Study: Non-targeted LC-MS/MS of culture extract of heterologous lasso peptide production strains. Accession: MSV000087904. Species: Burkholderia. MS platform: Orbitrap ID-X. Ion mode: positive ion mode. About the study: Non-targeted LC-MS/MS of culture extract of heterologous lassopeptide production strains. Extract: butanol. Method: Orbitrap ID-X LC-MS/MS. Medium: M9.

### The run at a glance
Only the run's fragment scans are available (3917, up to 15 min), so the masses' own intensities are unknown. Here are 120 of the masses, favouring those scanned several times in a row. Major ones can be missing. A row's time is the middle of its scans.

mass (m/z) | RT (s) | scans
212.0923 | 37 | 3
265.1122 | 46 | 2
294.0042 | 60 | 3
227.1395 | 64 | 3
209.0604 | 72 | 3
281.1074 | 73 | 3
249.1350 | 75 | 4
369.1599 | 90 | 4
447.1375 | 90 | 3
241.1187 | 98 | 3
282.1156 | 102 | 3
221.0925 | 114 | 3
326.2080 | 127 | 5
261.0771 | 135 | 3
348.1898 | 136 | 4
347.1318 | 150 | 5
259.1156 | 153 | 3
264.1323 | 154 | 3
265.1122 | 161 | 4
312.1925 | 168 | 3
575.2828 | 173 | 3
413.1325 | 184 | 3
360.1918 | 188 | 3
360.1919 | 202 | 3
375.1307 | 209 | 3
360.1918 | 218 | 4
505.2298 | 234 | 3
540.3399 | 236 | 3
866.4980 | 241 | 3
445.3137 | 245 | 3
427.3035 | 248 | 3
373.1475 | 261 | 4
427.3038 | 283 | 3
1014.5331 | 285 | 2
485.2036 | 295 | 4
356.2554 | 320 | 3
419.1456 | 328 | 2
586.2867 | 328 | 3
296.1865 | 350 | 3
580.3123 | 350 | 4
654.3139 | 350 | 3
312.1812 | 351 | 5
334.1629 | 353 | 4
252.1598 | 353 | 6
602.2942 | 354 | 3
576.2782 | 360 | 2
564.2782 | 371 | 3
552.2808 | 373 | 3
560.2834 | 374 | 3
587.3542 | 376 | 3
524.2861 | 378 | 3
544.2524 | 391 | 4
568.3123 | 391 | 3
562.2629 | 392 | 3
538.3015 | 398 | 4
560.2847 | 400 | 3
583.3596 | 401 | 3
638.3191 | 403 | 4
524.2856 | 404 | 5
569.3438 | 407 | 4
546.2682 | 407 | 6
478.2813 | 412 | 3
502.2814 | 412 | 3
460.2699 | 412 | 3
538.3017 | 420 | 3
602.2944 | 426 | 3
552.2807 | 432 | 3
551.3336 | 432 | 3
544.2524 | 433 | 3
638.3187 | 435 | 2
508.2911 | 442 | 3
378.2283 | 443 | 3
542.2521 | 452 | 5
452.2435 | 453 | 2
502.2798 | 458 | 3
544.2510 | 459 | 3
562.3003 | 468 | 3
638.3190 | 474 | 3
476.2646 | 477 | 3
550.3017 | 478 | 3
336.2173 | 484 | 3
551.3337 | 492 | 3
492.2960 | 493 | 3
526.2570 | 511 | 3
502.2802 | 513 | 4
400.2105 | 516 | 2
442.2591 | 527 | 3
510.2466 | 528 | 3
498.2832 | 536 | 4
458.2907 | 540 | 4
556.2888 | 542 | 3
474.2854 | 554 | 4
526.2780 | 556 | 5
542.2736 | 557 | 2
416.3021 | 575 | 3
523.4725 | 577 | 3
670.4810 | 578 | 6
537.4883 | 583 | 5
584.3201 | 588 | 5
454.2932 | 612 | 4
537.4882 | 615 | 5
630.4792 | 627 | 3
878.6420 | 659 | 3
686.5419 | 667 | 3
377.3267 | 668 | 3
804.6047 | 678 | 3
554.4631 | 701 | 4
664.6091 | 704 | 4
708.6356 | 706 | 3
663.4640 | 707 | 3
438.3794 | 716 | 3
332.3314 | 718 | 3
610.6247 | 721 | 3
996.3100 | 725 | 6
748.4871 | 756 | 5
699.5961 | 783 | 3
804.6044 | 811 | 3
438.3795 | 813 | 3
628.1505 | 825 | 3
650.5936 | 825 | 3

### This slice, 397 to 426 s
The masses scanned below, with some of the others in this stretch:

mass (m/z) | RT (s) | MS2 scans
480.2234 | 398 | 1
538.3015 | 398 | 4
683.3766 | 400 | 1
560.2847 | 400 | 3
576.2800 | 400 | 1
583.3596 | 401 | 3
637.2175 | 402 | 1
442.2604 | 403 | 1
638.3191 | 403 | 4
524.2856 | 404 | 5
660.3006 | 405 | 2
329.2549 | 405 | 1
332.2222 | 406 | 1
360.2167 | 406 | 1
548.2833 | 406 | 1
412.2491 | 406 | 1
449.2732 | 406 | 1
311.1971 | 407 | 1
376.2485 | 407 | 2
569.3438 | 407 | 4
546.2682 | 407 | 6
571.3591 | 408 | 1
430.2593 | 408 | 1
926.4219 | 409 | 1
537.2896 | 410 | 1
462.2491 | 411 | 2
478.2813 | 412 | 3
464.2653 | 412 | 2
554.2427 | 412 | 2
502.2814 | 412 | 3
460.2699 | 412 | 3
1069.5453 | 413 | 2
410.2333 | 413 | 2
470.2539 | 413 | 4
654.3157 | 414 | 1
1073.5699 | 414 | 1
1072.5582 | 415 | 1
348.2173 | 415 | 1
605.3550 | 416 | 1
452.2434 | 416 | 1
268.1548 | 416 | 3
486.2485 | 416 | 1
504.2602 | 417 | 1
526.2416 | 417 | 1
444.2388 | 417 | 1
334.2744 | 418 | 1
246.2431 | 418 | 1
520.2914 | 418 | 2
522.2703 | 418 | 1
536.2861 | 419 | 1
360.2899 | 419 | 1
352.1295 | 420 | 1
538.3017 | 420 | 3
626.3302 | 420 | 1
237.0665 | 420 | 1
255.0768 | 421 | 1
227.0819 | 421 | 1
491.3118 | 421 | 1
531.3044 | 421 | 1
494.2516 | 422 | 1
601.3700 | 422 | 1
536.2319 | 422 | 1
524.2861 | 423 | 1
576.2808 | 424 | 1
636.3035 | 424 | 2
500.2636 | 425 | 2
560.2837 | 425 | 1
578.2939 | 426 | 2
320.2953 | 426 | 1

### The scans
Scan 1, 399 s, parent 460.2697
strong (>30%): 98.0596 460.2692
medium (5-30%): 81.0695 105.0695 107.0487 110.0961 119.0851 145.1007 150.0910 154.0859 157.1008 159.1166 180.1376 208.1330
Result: Composition C26H38NO6+; not identified further. (p = 1.00).
Assigned peaks: m/z 460.2692 precursor; m/z 208.1330 C12H18NO2+; m/z 180.1376 C11H18NO+; m/z 159.1166 C12H15+; m/z 157.1008 C12H13+; m/z 154.0859 C8H12NO2+; m/z 150.0910 C9H12NO+; m/z 145.1007 C11H13+; m/z 119.0851 C9H11+; m/z 110.0961 C7H12N+; m/z 107.0487 C7H7O+; m/z 105.0695 C8H9+; m/z 98.0596 C5H8NO+; m/z 81.0695 C6H9+

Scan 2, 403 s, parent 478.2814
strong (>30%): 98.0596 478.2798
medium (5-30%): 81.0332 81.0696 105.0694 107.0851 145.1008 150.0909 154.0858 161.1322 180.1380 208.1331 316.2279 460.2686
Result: Composition C26H40NO7+; not identified further. (p = 0.99).
Assigned peaks: m/z 478.2798 precursor; m/z 460.2686 C26H38NO6+ loss of H2O; m/z 316.2279 C20H30NO2+; m/z 208.1331 C12H18NO2+; m/z 180.1380 C11H18NO+; m/z 161.1322 C12H17+; m/z 154.0858 C8H12NO2+; m/z 150.0909 C9H12NO+; m/z 145.1008 C11H13+; m/z 107.0851 C8H11+; m/z 105.0694 C8H9+; m/z 98.0596 C5H8NO+; m/z 81.0696 C6H9+; m/z 81.0332 C5H5O+

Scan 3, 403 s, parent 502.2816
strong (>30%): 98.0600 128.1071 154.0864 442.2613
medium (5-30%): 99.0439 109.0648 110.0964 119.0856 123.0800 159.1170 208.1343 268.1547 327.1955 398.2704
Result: Likely formula C28H41NO8 ([M+H-H2O]+, ion C28H40NO7+). (p = 0.77).
Chance of each structure for C28H41NO8 [M+H-H2O]+: Thailanstatin D, CC(=O)OC(C)C=CC(=O)NC1CC(C)C(CC=C(C)C=CC2CC3(CO3)CC(CC(=O)O)O2)OC1C, p=0.19; CC(=O)OC(C)C=CC(=O)NC1CC(C)C(CC=C(C)C=CC2OC(CC=O)CC3(CO3)C2O)OC1C, p=0.07; Spliceostatin D, C=C1CC(CC(=O)O)OC(C=CC(C)=CCC2OC(C)C(NC(=O)C=CC(C)OC(C)=O)CC2C)C1O, p=0.06; not listed, p=0.68
Assigned peaks: m/z 398.2704 C25H36NO3+; m/z 327.1955 C21H27O3+; m/z 268.1547 C14H22NO4+; m/z 159.1170 C12H15+; m/z 154.0864 C8H12NO2+; m/z 128.1071 C7H14NO+; m/z 123.0800 C8H11O+; m/z 119.0856 C9H11+; m/z 110.0964 C7H12N+; m/z 109.0648 C7H9O+; m/z 99.0439 C5H7O2+; m/z 98.0600 C5H8NO+

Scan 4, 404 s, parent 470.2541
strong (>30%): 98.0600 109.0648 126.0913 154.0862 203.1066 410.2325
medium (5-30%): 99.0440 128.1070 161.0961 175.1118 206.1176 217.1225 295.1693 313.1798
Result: Composition C27H36NO6+; not identified further. (p = 0.98).
Assigned peaks: m/z 410.2325 C25H32NO4+ loss of C2H4O2; m/z 313.1798 C20H25O3+; m/z 295.1693 C20H23O2+; m/z 217.1225 C14H17O2+; m/z 206.1176 C12H16NO2+; m/z 203.1066 C13H15O2+; m/z 175.1118 C12H15O+; m/z 161.0961 C11H13O+; m/z 154.0862 C8H12NO2+; m/z 128.1070 C7H14NO+; m/z 126.0913 C7H12NO+; m/z 109.0648 C7H9O+; m/z 99.0440 C5H7O2+; m/z 98.0600 C5H8NO+

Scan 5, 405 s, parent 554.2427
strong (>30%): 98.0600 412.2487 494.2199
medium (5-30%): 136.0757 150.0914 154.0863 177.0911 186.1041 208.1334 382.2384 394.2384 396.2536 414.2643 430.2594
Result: Losses from the precursor: C2H4O2 to 494.2199. Candidate ion formulas, none certain: C27H40NO9S+ 0.65. Under C27H40NO9S+: peaks explained: 494.2199 C25H36NO7S+, 430.2594 C25H36NO5+, 414.2643 C25H36NO4+, 412.2487 C25H34NO4+, 396.2536 C25H34NO3+, 394.2384 C25H32NO3+, 382.2384 C24H32NO3+, 208.1334 C12H18NO2+, 177.0911 C11H13O2+, 154.0863 C8H12NO2+, 150.0914 C9H12NO+, 136.0757 C8H10NO+, 98.0600 C5H8NO+. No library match.

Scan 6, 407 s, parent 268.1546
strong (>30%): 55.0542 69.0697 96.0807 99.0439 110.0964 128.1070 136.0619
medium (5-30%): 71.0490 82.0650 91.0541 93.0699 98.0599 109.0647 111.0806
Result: Composition C14H22NO4+; not identified further. Possibly formed in the source. (p = 0.98).
Assigned peaks: m/z 128.1070 C7H14NO+; m/z 111.0806 C7H11O+; m/z 110.0964 C7H12N+; m/z 109.0647 C7H9O+; m/z 99.0439 C5H7O2+; m/z 98.0599 C5H8NO+; m/z 96.0807 C6H10N+; m/z 93.0699 C7H9+; m/z 91.0541 C7H7+; m/z 82.0650 C5H8N+; m/z 71.0490 C4H7O+; m/z 69.0697 C5H9+; m/z 55.0542 C4H7+

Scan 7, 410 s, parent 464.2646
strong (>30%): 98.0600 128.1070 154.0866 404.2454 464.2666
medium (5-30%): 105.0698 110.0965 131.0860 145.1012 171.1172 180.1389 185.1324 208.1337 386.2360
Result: Likely formula C25H37NO7 ([M+H]+, ion C25H38NO7+). (p = 0.85).
Assigned peaks: m/z 464.2666 precursor; m/z 208.1337 C12H18NO2+; m/z 185.1324 C14H17+; m/z 180.1389 C11H18NO+; m/z 171.1172 C13H15+; m/z 154.0866 C8H12NO2+; m/z 145.1012 C11H13+; m/z 131.0860 C10H11+; m/z 128.1070 C7H14NO+; m/z 110.0965 C7H12N+; m/z 105.0698 C8H9+; m/z 98.0600 C5H8NO+

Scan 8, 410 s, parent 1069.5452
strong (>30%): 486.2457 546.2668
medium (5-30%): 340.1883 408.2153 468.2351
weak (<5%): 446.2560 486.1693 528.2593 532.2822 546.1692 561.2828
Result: Composition C54H82N2NaO18+; not identified further. This ion alone may not settle the call. Much of the strong signal is not assigned to this ion.

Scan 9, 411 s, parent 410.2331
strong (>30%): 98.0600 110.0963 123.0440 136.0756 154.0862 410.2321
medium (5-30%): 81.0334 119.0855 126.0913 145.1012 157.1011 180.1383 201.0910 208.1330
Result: Composition C25H32NO4+; not identified further. This ion alone may not settle the call. (p = 0.91).
Assigned peaks: m/z 410.2321 precursor; m/z 208.1330 C12H18NO2+; m/z 201.0910 C13H13O2+; m/z 180.1383 C11H18NO+; m/z 157.1011 C12H13+; m/z 154.0862 C8H12NO2+; m/z 145.1012 C11H13+; m/z 136.0756 C8H10NO+; m/z 126.0913 C7H12NO+; m/z 123.0440 C7H7O2+; m/z 119.0855 C9H11+; m/z 110.0963 C7H12N+; m/z 98.0600 C5H8NO+; m/z 81.0334 C5H5O+

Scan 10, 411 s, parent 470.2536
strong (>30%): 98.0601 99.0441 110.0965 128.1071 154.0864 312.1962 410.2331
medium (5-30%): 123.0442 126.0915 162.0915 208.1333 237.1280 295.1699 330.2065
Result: Level 3: related to the [M+H-2H2O]+ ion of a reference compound, CC(=O)OC(C)C=CC(=O)NC1CC(C)C(CC=C(C)C=CC2OC(C)(O)CC3(CO3)C2O)OC1C, with -H2 (-2.0157 Da). 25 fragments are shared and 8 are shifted. Ion formula C27H36NO6+. The formula is firmer than the structure.
Assigned peaks: m/z 410.2331 C25H32NO4+ loss of C2H4O2; m/z 330.2065 C20H28NO3+; m/z 312.1962 C20H26NO2+; m/z 295.1699 C20H23O2+; m/z 237.1280 C17H17O+; m/z 208.1333 C12H18NO2+; m/z 162.0915 C10H12NO+; m/z 154.0864 C8H12NO2+; m/z 128.1071 C7H14NO+; m/z 126.0915 C7H12NO+; m/z 110.0965 C7H12N+; m/z 99.0441 C5H7O2+; m/z 98.0601 C5H8NO+

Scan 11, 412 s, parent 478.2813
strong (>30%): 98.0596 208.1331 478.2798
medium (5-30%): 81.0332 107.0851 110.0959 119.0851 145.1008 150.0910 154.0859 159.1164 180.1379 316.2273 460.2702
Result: Composition C26H40NO7+; not identified further. (p = 0.99).
Assigned peaks: m/z 478.2798 precursor; m/z 460.2702 C26H38NO6+ loss of H2O; m/z 316.2273 C20H30NO2+; m/z 208.1331 C12H18NO2+; m/z 180.1379 C11H18NO+; m/z 159.1164 C12H15+; m/z 154.0859 C8H12NO2+; m/z 150.0910 C9H12NO+; m/z 145.1008 C11H13+; m/z 119.0851 C9H11+; m/z 110.0959 C7H12N+; m/z 107.0851 C8H11+; m/z 98.0596 C5H8NO+; m/z 81.0332 C5H5O+

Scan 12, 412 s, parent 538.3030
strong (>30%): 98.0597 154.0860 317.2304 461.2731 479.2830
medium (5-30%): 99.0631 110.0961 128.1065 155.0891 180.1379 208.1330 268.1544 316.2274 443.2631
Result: Composition C28H44NO9+; not identified further. This ion alone may not settle the call. (p = 0.91).
Assigned peaks: m/z 461.2731 C23H41O9+ loss of C5H3N; m/z 443.2631 C23H39O8+ loss of C5H5NO; m/z 316.2274 C20H30NO2+; m/z 268.1544 C14H22NO4+; m/z 208.1330 C12H18NO2+; m/z 180.1379 C11H18NO+; m/z 154.0860 C8H12NO2+; m/z 128.1065 C7H14NO+; m/z 110.0961 C7H12N+; m/z 98.0597 C5H8NO+

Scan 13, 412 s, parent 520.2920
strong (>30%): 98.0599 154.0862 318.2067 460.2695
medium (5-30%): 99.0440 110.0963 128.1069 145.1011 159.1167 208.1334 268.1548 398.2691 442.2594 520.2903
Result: Likely formula C28H41NO8 ([M+H]+, ion C28H42NO8+). (p = 0.86).
Chance of each structure: Thailanstatin D, CC(=O)OC(C)C=CC(=O)NC1CC(C)C(CC=C(C)C=CC2CC3(CO3)CC(CC(=O)O)O2)OC1C as [M+H]+, p=0.20; CC(=O)OC(C)C=CC(=O)NC1CC(C)C(CC=C(C)C=CC2OC(CC(=O)O)CC(CO)C2O)OC1C as [M+H-H2O]+, p=0.04; CC(=O)OC(C)C=CC(=O)NC1CC(C)C(CC=C(C)C=CC2OC(CC=O)CC3(CO3)C2O)OC1C as [M+H]+, p=0.04; not listed, p=0.72
Assigned peaks: m/z 520.2903 precursor; m/z 460.2695 C26H38NO6+ loss of C2H4O2; m/z 442.2594 C26H36NO5+ loss of C2H6O3; m/z 398.2691 C25H36NO3+; m/z 318.2067 C19H28NO3+; m/z 268.1548 C14H22NO4+; m/z 208.1334 C12H18NO2+; m/z 159.1167 C12H15+; m/z 154.0862 C8H12NO2+; m/z 145.1011 C11H13+; m/z 128.1069 C7H14NO+; m/z 110.0963 C7H12N+; m/z 99.0440 C5H7O2+; m/z 98.0599 C5H8NO+

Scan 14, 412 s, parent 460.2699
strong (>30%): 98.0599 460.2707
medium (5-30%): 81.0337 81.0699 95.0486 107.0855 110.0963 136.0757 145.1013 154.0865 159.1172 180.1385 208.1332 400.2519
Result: Composition C26H38NO6+; not identified further. (p = 1.00).
Assigned peaks: m/z 460.2707 precursor; m/z 208.1332 C12H18NO2+; m/z 180.1385 C11H18NO+; m/z 159.1172 C12H15+; m/z 154.0865 C8H12NO2+; m/z 145.1013 C11H13+; m/z 136.0757 C8H10NO+; m/z 110.0963 C7H12N+; m/z 107.0855 C8H11+; m/z 98.0599 C5H8NO+; m/z 95.0486 C6H7O+; m/z 81.0699 C6H9+; m/z 81.0337 C5H5O+

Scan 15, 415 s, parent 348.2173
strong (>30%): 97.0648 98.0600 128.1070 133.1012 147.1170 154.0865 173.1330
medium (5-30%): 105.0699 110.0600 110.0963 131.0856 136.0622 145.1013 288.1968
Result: Ion formula probably C20H30NO4+. (p = 0.90).
Assigned peaks: m/z 288.1968 C18H26NO2+ loss of C2H4O2; m/z 173.1330 C13H17+; m/z 154.0865 C8H12NO2+; m/z 147.1170 C11H15+; m/z 145.1013 C11H13+; m/z 133.1012 C10H13+; m/z 131.0856 C10H11+; m/z 128.1070 C7H14NO+; m/z 110.0963 C7H12N+; m/z 110.0600 C6H8NO+; m/z 105.0699 C8H9+; m/z 98.0600 C5H8NO+; m/z 97.0648 C6H9O+

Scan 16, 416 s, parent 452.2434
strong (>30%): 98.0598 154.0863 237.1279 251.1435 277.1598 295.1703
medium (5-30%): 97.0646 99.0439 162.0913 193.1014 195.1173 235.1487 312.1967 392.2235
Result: Ion formula probably C27H34NO5+. (p = 0.72).
Assigned peaks: m/z 392.2235 C25H30NO3+ loss of C2H4O2; m/z 312.1967 C20H26NO2+; m/z 295.1703 C20H23O2+; m/z 277.1598 C20H21O+; m/z 251.1435 C18H19O+; m/z 237.1279 C17H17O+; m/z 235.1487 C18H19+; m/z 195.1173 C15H15+; m/z 193.1014 C15H13+; m/z 162.0913 C10H12NO+; m/z 154.0863 C8H12NO2+; m/z 99.0439 C5H7O2+; m/z 98.0598 C5H8NO+; m/z 97.0646 C6H9O+

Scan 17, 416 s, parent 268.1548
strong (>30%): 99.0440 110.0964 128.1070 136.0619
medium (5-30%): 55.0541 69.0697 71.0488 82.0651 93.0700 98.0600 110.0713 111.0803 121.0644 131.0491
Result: Composition C14H22NO4+; not identified further. (p = 0.98).
Assigned peaks: m/z 131.0491 C9H7O+; m/z 128.1070 C7H14NO+; m/z 121.0644 C8H9O+; m/z 111.0803 C7H11O+; m/z 110.0964 C7H12N+; m/z 99.0440 C5H7O2+; m/z 98.0600 C5H8NO+; m/z 93.0700 C7H9+; m/z 82.0651 C5H8N+; m/z 71.0488 C4H7O+; m/z 69.0697 C5H9+; m/z 55.0541 C4H7+

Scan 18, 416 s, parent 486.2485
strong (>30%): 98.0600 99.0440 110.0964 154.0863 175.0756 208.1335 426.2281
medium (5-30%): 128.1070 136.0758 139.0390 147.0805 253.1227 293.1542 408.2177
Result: Elutes with scan 7, and the two masses fit one molecule, C25H37NO7, as [M+H]+ there and [M+Na]+ here. Without that clue: Composition C27H36NO7+; not identified further. (p = 0.99).
Assigned peaks: m/z 426.2281 C25H32NO5+ loss of C2H4O2; m/z 408.2177 C25H30NO4+ loss of C2H6O3; m/z 293.1542 C20H21O2+; m/z 253.1227 C17H17O2+; m/z 208.1335 C12H18NO2+; m/z 175.0756 C11H11O2+; m/z 154.0863 C8H12NO2+; m/z 147.0805 C10H11O+; m/z 139.0390 C7H7O3+; m/z 136.0758 C8H10NO+; m/z 128.1070 C7H14NO+; m/z 110.0964 C7H12N+; m/z 99.0440 C5H7O2+; m/z 98.0600 C5H8NO+

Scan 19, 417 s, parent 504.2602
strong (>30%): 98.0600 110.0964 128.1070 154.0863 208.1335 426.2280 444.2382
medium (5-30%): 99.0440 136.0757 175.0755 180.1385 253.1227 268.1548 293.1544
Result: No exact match. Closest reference: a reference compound, CC(=O)OC(C)C=CC(=O)NC1CC(C)C(CC=C(C)C=CC2OC(C)(O)CC3(CO3)C2O)OC1C ([M+H-H2O]+ 490.2799), shifted by +13.9793 (+O -H2). 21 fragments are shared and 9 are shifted. That gives C27H38NO8+. The link is tentative.
Assigned peaks: m/z 444.2382 C25H34NO6+ loss of C2H4O2; m/z 426.2280 C25H32NO5+ loss of C2H6O3; m/z 293.1544 C20H21O2+; m/z 268.1548 C14H22NO4+; m/z 253.1227 C17H17O2+; m/z 208.1335 C12H18NO2+; m/z 180.1385 C11H18NO+; m/z 154.0863 C8H12NO2+; m/z 128.1070 C7H14NO+; m/z 110.0964 C7H12N+; m/z 99.0440 C5H7O2+; m/z 98.0600 C5H8NO+

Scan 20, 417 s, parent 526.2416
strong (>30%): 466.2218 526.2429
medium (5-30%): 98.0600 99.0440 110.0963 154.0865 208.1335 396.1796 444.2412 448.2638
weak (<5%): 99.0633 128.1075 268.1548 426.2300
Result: Likely formula C27H37NO8 ([M+Na]+, ion C27H37NNaO8+). (p = 0.82).
Assigned peaks: m/z 526.2429 precursor; m/z 268.1548 C14H22NO4+; m/z 208.1335 C12H18NO2+; m/z 154.0865 C8H12NO2+; m/z 128.1075 C7H14NO+; m/z 110.0963 C7H12N+; m/z 99.0440 C5H7O2+; m/z 98.0600 C5H8NO+

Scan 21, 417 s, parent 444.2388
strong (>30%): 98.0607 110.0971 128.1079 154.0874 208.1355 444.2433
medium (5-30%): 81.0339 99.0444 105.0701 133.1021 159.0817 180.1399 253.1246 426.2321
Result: Fragments with one fitting formula: 110.0971 C7H12N+, 105.0701 C8H9+, 99.0444 C5H7O2+, 98.0607 C5H8NO+, 81.0339 C5H5O+. No formula scored well. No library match.

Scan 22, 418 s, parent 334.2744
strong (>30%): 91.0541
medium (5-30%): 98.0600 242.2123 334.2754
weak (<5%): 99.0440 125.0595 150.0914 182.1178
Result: Likely formula C21H36NO2 ([M]+, ion C21H36NO2+). (p = 0.93).
Chance of each structure for C21H36NO2 [M]+: C[N+](C)(CCCCCCCCCCCC(=O)O)Cc1ccccc1 (in silico), p=0.23; not listed, p=0.77
Assigned peaks: m/z 334.2754 precursor; m/z 242.2123 C14H28NO2+ loss of C7H8; m/z 125.0595 C7H9O2+; m/z 98.0600 C5H8NO+; m/z 91.0541 C7H7+

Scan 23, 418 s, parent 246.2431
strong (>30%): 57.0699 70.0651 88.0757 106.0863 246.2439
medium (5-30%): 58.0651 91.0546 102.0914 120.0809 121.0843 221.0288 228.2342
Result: Composition C14H32NO2+; not identified further. (p = 1.00).
Assigned peaks: m/z 246.2439 precursor; m/z 57.0699 C4H9+

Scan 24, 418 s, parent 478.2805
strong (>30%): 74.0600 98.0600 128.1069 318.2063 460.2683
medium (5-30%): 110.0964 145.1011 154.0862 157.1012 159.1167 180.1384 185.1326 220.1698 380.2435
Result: Composition C26H40NO7+; not identified further. (p = 1.00).
Assigned peaks: m/z 460.2683 C26H38NO6+ loss of H2O; m/z 380.2435 C21H34NO5+ loss of C5H6O2; m/z 318.2063 C19H28NO3+; m/z 220.1698 C14H22NO+; m/z 185.1326 C14H17+; m/z 180.1384 C11H18NO+; m/z 159.1167 C12H15+; m/z 157.1012 C12H13+; m/z 154.0862 C8H12NO2+; m/z 145.1011 C11H13+; m/z 128.1069 C7H14NO+; m/z 110.0964 C7H12N+; m/z 98.0600 C5H8NO+; m/z 74.0600 C3H8NO+

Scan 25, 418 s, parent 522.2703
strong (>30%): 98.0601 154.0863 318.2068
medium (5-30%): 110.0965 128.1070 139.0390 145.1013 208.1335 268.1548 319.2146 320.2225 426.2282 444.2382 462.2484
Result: Likely formula C27H39NO9 ([M+H]+, ion C27H40NO9+). (p = 0.82).
Assigned peaks: m/z 462.2484 C25H36NO7+ loss of C2H4O2; m/z 444.2382 C25H34NO6+ loss of C2H6O3; m/z 426.2282 C25H32NO5+; m/z 320.2225 C19H30NO3+; m/z 319.2146 C19H29NO3+•; m/z 318.2068 C19H28NO3+; m/z 268.1548 C14H22NO4+; m/z 208.1335 C12H18NO2+; m/z 154.0863 C8H12NO2+; m/z 145.1013 C11H13+; m/z 139.0390 C7H7O3+; m/z 128.1070 C7H14NO+; m/z 110.0965 C7H12N+; m/z 98.0601 C5H8NO+

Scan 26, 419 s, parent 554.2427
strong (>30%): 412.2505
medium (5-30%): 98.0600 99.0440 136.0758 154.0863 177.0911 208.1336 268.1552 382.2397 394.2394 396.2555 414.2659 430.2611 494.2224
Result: Candidate ion formulas, none certain: C27H40NO9S+ 0.63. Under C27H40NO9S+: fragments: 494.2224 C25H36NO7S+, 394.2394 C22H36NO3S+, 382.2397 C21H36NO3S+, 268.1552 C14H22NO4+, 208.1336 C12H18NO2+, 177.0911 C11H13O2+, 154.0863 C8H12NO2+, 136.0758 C8H10NO+, 99.0440 C5H7O2+, 98.0600 C5H8NO+. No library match.

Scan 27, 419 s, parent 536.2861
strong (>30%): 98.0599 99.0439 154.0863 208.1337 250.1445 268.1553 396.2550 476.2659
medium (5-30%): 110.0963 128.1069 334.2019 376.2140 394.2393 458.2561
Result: [M+H]+ of C28H41NO9; a weak lead is Thailanstatin A, CC(=O)OC(C)C=CC(=O)NC1CC(C)C(CC=C(C)C=CC2OC(CC(=O)O)CC3(CO3)C2O)OC1C or something close to it. (p = 0.50).
Chance of each structure for C28H41NO9 [M+H]+: Thailanstatin A, CC(=O)OC(C)C=CC(=O)NC1CC(C)C(CC=C(C)C=CC2OC(CC(=O)O)CC3(CO3)C2O)OC1C, p=0.13; not listed, p=0.87
Assigned peaks: m/z 476.2659 C26H38NO7+ loss of C2H4O2; m/z 396.2550 C25H34NO3+; m/z 394.2393 C25H32NO3+; m/z 334.2019 C19H28NO4+; m/z 268.1553 C14H22NO4+; m/z 250.1445 C14H20NO3+; m/z 208.1337 C12H18NO2+; m/z 154.0863 C8H12NO2+; m/z 128.1069 C7H14NO+; m/z 110.0963 C7H12N+; m/z 99.0439 C5H7O2+; m/z 98.0599 C5H8NO+

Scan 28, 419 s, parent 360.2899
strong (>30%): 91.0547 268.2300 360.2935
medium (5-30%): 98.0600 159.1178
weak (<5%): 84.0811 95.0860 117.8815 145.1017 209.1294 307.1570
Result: Composition C23H38NO2+; not identified further. (p = 1.00). Class: Benzene and substituted derivatives.
Assigned peaks: m/z 360.2935 precursor; m/z 145.1017 C11H13+; m/z 98.0600 C5H8NO+; m/z 95.0860 C7H11+; m/z 91.0547 C7H7+

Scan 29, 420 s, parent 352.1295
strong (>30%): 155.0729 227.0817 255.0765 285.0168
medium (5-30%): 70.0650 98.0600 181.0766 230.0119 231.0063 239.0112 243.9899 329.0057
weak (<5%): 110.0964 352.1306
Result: Likely formula C19H17N3O4 ([M+H]+, ion C19H18N3O4+). (p = 0.94).
Chance of each structure for C19H17N3O4 [M+H]+: CC(=O)c1nc(C(=O)N2CCCC2C(=O)O)cc2c1[nH]c1ccccc12 (in silico), p=0.14; not listed, p=0.86
Assigned peaks: m/z 352.1306 precursor; m/z 255.0765 C14H11N2O3+ loss of C5H7NO; m/z 227.0817 C13H11N2O2+; m/z 181.0766 C12H9N2+; m/z 155.0729 C11H9N+•; m/z 110.0964 C7H12N+; m/z 98.0600 C5H8NO+; m/z 70.0650 C4H8N+

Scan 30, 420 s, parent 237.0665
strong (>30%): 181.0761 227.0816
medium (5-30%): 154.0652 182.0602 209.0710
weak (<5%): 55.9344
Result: Composition C14H9N2O2+; not identified further. (p = 0.94).
Assigned peaks: m/z 209.0710 C13H9N2O+ loss of CO; m/z 182.0602 C12H8NO+ loss of C2HNO; m/z 181.0761 C12H9N2+ loss of C2O2; m/z 154.0652 C11H8N+ loss of C3HNO2

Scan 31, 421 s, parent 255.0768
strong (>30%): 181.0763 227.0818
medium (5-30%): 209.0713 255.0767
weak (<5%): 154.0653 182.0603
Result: Composition C14H11N2O3+; not identified further. (p = 1.00).
Assigned peaks: m/z 255.0767 precursor; m/z 227.0818 C13H11N2O2+ loss of CO; m/z 209.0713 C13H9N2O+ loss of CH2O2; m/z 181.0763 C12H9N2+ loss of C2H2O3; m/z 154.0653 C11H8N+

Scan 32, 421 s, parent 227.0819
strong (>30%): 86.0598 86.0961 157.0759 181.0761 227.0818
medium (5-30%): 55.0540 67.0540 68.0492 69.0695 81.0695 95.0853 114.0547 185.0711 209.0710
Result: Composition C13H11N2O2+; not identified further. Possibly formed in the source.

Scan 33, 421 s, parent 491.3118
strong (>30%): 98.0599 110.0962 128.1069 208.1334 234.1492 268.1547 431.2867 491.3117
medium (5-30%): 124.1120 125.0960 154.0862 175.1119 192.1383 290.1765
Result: [M+H]+ of C27H42N2O6; a weak lead is CC(=O)OC(C)C=CC(=O)NC1CC(C)C(CC=C(C)C=CC2CC3(CO3)CC(CN)O2)OC1C or something close to it. (p = 0.50).
Chance of each structure for C27H42N2O6 [M+H]+: CC(=O)OC(C)C=CC(=O)NC1CC(C)C(CC=C(C)C=CC2CC3(CO3)CC(CN)O2)OC1C, p=0.10; not listed, p=0.90
Assigned peaks: m/z 491.3117 precursor; m/z 268.1547 C14H22NO4+; m/z 234.1492 C14H20NO2+; m/z 208.1334 C12H18NO2+; m/z 192.1383 C12H18NO+; m/z 175.1119 C12H15O+; m/z 154.0862 C8H12NO2+; m/z 128.1069 C7H14NO+; m/z 125.0960 C8H13O+; m/z 124.1120 C8H14N+; m/z 110.0962 C7H12N+; m/z 98.0599 C5H8NO+

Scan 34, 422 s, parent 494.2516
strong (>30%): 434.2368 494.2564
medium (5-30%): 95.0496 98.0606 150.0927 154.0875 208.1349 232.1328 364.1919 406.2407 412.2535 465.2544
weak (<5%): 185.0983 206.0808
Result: Fragments with one fitting formula: 98.0606 C5H8NO+, 95.0496 C6H7O+. No formula scored well. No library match.

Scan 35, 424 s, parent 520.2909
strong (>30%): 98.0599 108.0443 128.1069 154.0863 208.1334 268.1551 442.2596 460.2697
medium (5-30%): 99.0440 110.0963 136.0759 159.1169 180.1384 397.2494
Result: Likely formula C28H41NO8 ([M+H]+, ion C28H42NO8+). (p = 0.85).
Chance of each structure: Thailanstatin D, CC(=O)OC(C)C=CC(=O)NC1CC(C)C(CC=C(C)C=CC2CC3(CO3)CC(CC(=O)O)O2)OC1C as [M+H]+, p=0.20; CC(=O)OC(C)C=CC(=O)NC1CC(C)C(CC=C(C)C=CC2OC(CC(=O)O)CC(CO)C2O)OC1C as [M+H-H2O]+, p=0.04; CC(=O)OC(C)C=CC(=O)NC1CC(C)C(CC=C(C)C=CC2OC(CC=O)CC3(CO3)C2O)OC1C as [M+H]+, p=0.04; not listed, p=0.72
Assigned peaks: m/z 460.2697 C26H38NO6+ loss of C2H4O2; m/z 442.2596 C26H36NO5+ loss of C2H6O3; m/z 268.1551 C14H22NO4+; m/z 208.1334 C12H18NO2+; m/z 180.1384 C11H18NO+; m/z 159.1169 C12H15+; m/z 154.0863 C8H12NO2+; m/z 136.0759 C8H10NO+; m/z 128.1069 C7H14NO+; m/z 110.0963 C7H12N+; m/z 108.0443 C6H6NO+; m/z 99.0440 C5H7O2+; m/z 98.0599 C5H8NO+

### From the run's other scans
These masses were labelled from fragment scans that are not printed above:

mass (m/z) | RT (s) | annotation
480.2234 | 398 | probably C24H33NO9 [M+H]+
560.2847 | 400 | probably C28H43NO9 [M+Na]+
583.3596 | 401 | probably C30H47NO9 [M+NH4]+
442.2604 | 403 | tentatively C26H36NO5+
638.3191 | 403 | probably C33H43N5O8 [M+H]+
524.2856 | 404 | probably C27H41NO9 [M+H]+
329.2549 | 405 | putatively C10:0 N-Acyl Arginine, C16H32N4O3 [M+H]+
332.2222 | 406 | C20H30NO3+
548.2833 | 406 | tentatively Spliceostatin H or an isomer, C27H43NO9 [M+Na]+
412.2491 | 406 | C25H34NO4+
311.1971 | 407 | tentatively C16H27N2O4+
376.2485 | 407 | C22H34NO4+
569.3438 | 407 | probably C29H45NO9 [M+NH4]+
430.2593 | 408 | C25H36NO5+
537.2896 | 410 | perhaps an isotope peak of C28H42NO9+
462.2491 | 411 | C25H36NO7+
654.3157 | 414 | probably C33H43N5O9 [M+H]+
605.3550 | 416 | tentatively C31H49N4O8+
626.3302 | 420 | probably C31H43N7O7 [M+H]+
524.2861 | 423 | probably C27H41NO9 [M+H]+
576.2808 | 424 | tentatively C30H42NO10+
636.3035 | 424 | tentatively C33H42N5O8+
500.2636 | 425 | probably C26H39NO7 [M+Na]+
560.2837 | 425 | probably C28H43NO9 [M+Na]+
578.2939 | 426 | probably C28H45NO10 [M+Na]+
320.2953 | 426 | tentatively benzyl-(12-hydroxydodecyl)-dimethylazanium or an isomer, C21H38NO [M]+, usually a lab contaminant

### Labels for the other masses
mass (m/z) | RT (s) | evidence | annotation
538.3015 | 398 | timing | probably [M+H]+ of the molecule that gives 560.2847 (C28H43NO9)
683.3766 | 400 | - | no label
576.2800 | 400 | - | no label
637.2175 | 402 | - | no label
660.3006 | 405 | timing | probably [M+Na]+ of the molecule that gives 638.3191 (C33H43N5O8)
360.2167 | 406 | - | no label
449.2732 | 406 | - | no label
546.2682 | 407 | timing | probably [M+Na]+ of the molecule that gives 524.2856 (C27H41NO9)
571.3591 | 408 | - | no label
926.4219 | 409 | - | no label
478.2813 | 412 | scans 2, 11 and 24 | C26H40NO7+
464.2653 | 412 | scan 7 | probably C25H37NO7 [M+H]+
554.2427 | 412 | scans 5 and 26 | no label
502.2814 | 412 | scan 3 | probably C28H41NO8 [M+H-H2O]+
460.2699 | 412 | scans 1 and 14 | C26H38NO6+
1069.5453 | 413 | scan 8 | probably C54H82N2NaO18+ (the spectrum may be mixed)
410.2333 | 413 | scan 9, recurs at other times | probably C25H32NO4+ (perhaps background, or a peak's tail)
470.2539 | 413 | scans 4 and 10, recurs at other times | C27H36NO6+ (perhaps background, or a peak's tail)
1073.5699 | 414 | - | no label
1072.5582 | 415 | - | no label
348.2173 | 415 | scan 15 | tentatively C20H30NO4+
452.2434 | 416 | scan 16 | tentatively C27H34NO5+
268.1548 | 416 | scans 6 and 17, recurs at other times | C14H22NO4+ (perhaps background, or a peak's tail)
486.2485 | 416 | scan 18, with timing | C27H36NO7+, though it may just be [M+Na]+ of the molecule that gives 464.2653 (C25H37NO7)
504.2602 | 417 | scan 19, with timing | probably [M+H-H2O]+ of the molecule that gives 522.2703 (C27H39NO9)
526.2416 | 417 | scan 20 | probably C27H37NO8 [M+Na]+
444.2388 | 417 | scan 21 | no label
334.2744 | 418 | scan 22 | probably C21H36NO2 [M]+
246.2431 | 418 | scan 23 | C14H32NO2+
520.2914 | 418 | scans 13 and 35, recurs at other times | probably C28H41NO8 [M+H]+ (perhaps background, or a peak's tail)
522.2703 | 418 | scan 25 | probably C27H39NO9 [M+H]+
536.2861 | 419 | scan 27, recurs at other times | tentatively Thailanstatin A or an isomer, C28H41NO9 [M+H]+ (perhaps background, or a peak's tail)
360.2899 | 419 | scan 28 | C23H38NO2+
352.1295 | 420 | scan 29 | probably C19H17N3O4 [M+H]+
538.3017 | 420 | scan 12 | probably C28H44NO9+
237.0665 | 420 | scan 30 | C14H9N2O2+
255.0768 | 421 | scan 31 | C14H11N2O3+
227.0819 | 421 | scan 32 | probably C13H11N2O2+
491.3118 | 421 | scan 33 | tentatively CC(=O)OC(C)C=CC(=O)NC1CC(C)C(CC=C(C)C=CC2CC3(CO3)CC(CN)O2)OC1C or an isomer, C27H42N2O6 [M+H]+
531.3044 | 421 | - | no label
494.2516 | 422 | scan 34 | no label
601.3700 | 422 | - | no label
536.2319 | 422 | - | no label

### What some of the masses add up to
- At 400 s, 2 masses probably come from one molecule, C28H43NO9: 560.2847 [M+Na]+ and 538.3015 [M+H]+.
- At 403 s, 2 masses probably come from one molecule, C33H43N5O8: 638.3191 [M+H]+ and 660.3006 [M+Na]+.
- At 404 s, 2 masses probably come from one molecule, C27H41NO9: 524.2856 [M+H]+ and 546.2682 [M+Na]+.
- At 418 s, 2 masses probably come from one molecule, C27H39NO9: 522.2703 [M+H]+ and 504.2602 [M+H-H2O]+.